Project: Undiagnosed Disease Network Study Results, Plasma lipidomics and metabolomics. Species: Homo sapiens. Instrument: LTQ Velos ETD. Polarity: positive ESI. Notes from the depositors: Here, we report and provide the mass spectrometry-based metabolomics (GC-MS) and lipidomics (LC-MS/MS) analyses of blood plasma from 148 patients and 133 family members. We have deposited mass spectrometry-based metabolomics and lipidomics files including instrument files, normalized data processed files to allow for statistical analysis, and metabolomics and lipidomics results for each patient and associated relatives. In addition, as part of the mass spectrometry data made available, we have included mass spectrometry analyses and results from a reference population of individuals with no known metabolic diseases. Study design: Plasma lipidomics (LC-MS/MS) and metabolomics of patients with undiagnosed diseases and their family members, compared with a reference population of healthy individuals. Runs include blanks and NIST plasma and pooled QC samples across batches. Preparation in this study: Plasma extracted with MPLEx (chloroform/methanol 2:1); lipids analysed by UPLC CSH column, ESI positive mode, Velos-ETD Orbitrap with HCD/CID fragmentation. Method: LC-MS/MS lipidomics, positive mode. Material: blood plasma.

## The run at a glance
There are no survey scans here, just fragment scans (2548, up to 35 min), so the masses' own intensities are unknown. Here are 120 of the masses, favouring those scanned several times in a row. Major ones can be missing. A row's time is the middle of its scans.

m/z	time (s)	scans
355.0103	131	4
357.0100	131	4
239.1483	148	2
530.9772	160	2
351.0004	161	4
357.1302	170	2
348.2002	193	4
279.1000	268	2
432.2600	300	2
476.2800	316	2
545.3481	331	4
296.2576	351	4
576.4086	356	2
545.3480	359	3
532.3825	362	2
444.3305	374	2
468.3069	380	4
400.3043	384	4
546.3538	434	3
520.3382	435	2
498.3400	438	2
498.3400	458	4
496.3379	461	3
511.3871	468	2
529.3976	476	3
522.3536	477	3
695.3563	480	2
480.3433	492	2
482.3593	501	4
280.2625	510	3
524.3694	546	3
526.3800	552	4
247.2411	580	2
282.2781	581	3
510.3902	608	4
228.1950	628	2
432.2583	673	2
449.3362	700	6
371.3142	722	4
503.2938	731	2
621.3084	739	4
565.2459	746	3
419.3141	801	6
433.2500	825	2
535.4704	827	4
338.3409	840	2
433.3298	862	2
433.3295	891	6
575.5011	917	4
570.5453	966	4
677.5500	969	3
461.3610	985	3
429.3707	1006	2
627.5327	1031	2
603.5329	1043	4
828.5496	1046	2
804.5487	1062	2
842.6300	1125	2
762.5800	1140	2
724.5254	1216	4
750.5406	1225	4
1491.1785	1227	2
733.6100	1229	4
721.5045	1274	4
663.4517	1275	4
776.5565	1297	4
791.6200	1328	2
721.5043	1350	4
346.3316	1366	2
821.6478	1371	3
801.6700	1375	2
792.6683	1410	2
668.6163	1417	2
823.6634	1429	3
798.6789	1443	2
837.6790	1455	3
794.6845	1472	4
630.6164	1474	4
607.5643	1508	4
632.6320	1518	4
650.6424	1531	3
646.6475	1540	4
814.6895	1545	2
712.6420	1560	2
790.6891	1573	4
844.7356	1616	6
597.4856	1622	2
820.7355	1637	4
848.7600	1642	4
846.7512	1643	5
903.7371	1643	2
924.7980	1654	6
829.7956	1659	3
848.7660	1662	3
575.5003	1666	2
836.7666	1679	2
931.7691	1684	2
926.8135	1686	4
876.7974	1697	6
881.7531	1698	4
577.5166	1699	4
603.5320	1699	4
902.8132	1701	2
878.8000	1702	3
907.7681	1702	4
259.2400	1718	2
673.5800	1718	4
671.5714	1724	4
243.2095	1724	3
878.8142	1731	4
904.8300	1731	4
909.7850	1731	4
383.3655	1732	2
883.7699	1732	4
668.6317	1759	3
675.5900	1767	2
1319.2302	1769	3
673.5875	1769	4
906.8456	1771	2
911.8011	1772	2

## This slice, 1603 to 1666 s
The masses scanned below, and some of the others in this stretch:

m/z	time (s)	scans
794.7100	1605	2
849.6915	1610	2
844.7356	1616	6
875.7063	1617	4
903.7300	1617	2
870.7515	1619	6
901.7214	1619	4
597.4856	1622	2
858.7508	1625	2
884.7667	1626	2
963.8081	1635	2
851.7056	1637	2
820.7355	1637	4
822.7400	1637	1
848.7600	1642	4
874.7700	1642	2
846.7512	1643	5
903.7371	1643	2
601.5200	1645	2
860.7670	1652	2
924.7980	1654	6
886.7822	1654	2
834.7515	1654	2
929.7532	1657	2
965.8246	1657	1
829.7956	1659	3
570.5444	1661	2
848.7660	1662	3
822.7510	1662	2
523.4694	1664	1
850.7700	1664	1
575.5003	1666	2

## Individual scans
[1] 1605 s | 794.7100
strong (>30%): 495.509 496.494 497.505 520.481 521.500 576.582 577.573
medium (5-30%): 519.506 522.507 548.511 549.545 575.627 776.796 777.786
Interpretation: Ion formula probably C49H94NO6+. The selected precursor is its M+2 isotope peak.

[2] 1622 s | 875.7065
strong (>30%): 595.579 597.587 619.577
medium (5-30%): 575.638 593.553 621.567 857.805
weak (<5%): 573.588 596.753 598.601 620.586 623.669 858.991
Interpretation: Composition C55H96NaO6+; not identified further. This scan alone may not settle the call.

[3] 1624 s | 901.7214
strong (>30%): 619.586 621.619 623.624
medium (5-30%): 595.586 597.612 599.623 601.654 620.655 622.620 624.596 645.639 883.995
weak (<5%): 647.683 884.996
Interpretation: Composition C57H98NaO6+; not identified further. This scan alone may not settle the call.

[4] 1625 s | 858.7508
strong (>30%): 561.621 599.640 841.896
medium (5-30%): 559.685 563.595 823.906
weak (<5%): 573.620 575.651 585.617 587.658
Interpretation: Ion formula probably C54H100NO6+.

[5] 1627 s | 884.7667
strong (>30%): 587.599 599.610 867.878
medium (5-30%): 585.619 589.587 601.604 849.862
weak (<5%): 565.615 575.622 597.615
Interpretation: Ion formula probably C56H102NO6+. Some main peaks are unassigned, so the spectrum may be mixed.

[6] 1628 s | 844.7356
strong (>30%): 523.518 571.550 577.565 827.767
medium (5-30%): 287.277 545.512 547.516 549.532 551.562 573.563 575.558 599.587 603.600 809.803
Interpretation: Composition C53H98NO6+; not identified further. This scan alone may not settle the call.

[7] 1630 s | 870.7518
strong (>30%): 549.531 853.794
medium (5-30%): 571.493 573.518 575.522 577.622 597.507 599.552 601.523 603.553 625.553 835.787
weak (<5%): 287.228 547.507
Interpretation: Ion formula probably C55H100NO6+.

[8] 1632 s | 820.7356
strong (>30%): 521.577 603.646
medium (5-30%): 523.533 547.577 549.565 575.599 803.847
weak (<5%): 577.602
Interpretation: Ion formula probably C51H98NO6+. This scan alone may not settle the call.

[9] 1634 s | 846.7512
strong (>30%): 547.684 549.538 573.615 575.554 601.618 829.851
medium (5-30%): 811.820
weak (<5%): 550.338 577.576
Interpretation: Ion formula probably C53H100NO6+. This scan alone may not settle the call.

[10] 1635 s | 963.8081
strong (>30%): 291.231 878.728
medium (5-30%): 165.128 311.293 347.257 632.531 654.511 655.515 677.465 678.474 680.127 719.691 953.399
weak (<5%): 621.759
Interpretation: Ion formula probably C61H107N2O6+. This ion alone may not settle the call.
Fragment ions:
165.128 = C11H17O+
291.231 = C19H31O2+
311.293 = C20H39O2+
347.257 = C22H35O3+

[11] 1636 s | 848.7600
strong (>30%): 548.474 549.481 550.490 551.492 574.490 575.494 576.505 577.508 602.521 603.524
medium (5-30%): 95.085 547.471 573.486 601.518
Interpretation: Composition C53H100NO6+; not identified further. The selected precursor is its M+2 isotope peak.

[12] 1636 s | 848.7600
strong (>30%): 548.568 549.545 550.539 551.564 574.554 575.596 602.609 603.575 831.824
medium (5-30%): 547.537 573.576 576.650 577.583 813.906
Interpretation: Ion formula probably C53H100NO6+. The selected precursor is its M+2 isotope peak.

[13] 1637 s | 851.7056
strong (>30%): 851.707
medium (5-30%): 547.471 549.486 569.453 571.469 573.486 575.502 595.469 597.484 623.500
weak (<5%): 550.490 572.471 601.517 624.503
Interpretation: Ion formula probably C53H96NaO6+.
Fragment ions:
547.471 = C35H63O4+
549.486 = C35H65O4+
573.486 = C37H65O4+
575.502 = C37H67O4+
595.469 = C37H64NaO4+
597.484 = C37H66NaO4+
601.517 = C39H69O4+
623.500 = C39H68NaO4+
851.707 = C53H96NaO6+ (precursor)

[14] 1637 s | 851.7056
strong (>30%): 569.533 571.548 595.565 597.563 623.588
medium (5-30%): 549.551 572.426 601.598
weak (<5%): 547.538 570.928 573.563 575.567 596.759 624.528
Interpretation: Ion formula probably C53H96NaO6+. This scan alone may not settle the call.

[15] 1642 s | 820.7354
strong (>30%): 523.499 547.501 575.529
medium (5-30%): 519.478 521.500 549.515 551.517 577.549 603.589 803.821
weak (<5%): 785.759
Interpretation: Composition C51H98NO6+; not identified further. This scan alone may not settle the call.

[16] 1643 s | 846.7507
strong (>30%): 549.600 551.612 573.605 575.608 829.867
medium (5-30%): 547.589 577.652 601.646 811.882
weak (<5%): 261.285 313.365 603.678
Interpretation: Ion formula probably C53H100NO6+.

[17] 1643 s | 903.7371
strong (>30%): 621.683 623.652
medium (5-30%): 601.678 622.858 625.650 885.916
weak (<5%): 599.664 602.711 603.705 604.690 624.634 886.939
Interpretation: Composition C57H100NaO6+; not identified further. This scan alone may not settle the call.

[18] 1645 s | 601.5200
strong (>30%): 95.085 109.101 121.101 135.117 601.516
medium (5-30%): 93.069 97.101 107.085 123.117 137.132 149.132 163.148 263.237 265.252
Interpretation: Ion C39H69O4+, likely [M+H-H2O]+ of C39H70O5; structure open.
Fragment ions:
93.069 = C7H9+
95.085 = C7H11+
97.101 = C7H13+
107.085 = C8H11+
109.101 = C8H13+
121.101 = C9H13+
123.117 = C9H15+
135.117 = C10H15+
137.132 = C10H17+
149.132 = C11H17+
163.148 = C12H19+
263.237 = C18H31O+
265.252 = C18H33O+
601.516 = C39H69O4+ (precursor)

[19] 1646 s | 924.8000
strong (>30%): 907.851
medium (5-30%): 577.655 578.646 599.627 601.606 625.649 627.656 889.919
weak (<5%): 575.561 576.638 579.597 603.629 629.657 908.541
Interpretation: Composition C59H106NO6+; not identified further. This scan alone may not settle the call. Some main peaks are unassigned, so the spectrum may be mixed.

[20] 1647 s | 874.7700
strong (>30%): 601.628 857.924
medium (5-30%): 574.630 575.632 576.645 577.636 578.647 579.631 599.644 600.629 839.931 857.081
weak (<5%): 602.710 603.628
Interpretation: Ion formula probably C55H102NO6+. The selected precursor is its M+2 isotope peak.

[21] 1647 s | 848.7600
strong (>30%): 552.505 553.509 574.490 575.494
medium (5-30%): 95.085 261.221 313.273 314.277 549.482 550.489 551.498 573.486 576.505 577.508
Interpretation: Composition C53H100NO6+; not identified further. The selected precursor is its M+2 isotope peak.

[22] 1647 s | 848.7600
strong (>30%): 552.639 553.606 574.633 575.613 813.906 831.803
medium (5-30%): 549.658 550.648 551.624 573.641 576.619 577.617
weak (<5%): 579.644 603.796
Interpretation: Ion formula probably C53H100NO6+. The selected precursor is its M+2 isotope peak.

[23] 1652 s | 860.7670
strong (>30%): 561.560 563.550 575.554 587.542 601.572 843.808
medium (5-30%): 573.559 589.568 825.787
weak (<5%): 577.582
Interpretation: Ion formula probably C54H102NO6+. This scan alone may not settle the call.

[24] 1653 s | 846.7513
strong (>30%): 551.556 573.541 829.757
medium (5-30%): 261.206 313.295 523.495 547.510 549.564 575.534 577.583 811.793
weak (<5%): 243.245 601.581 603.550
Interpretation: Composition C53H100NO6+; not identified further. This scan alone may not settle the call.

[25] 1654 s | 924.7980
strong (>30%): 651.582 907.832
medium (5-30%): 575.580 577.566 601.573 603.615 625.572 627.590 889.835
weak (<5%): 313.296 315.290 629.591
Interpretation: Ion formula probably C59H106NO6+.

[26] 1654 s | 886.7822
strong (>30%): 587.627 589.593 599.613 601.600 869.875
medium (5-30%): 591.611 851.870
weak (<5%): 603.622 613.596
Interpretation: Ion formula probably C56H104NO6+. Some main peaks are unassigned, so the spectrum may be mixed.

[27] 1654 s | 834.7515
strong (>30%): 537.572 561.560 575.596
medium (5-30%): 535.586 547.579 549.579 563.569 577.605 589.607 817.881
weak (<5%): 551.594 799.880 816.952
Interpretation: Composition C52H100NO6+; not identified further. This scan alone may not settle the call.

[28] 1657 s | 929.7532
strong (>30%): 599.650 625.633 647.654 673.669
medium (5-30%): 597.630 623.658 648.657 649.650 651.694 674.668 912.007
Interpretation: Composition C59H102NaO6+; not identified further. This scan alone may not settle the call.

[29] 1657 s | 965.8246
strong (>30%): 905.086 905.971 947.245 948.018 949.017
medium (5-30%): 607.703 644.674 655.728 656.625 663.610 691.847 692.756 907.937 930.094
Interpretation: Ion formula probably C61H109N2O6+. This ion alone may not settle the call.

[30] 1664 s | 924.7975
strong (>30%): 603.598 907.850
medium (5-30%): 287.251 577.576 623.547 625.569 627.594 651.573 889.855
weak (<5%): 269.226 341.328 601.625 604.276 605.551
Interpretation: Ion formula probably C59H106NO6+. This scan alone may not settle the call.

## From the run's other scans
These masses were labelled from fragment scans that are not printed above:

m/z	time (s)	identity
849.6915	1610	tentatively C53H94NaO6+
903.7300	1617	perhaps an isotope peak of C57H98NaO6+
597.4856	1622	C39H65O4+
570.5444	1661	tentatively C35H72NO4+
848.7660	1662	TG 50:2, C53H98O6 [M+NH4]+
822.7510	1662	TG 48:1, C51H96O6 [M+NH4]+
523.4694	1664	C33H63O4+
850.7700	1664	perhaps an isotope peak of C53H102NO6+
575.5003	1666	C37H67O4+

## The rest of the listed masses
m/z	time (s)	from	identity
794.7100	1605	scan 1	perhaps an isotope peak of C49H94NO6+
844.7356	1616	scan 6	probably C53H98NO6+
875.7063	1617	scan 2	probably C55H96NaO6+
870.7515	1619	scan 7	tentatively C55H100NO6+
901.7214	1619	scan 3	probably C57H98NaO6+
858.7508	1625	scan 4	tentatively C54H100NO6+
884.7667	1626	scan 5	tentatively C56H102NO6+ (the spectrum may be mixed)
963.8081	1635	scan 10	tentatively C61H107N2O6+
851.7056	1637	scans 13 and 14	tentatively C53H96NaO6+
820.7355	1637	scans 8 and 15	tentatively C51H98NO6+
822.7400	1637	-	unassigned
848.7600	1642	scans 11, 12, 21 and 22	perhaps an isotope peak of C53H100NO6+
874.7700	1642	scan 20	perhaps an isotope peak of C55H102NO6+
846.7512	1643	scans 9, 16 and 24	tentatively C53H100NO6+
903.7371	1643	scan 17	probably C57H100NaO6+
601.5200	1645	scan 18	probably C39H70O5 [M+H-H2O]+
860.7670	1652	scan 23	tentatively C54H102NO6+
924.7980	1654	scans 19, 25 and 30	probably C59H106NO6+ (the spectrum may be mixed)
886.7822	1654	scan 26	tentatively C56H104NO6+ (the spectrum may be mixed)
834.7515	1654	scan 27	probably C52H100NO6+
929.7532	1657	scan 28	probably C59H102NaO6+
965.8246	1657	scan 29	tentatively C61H109N2O6+
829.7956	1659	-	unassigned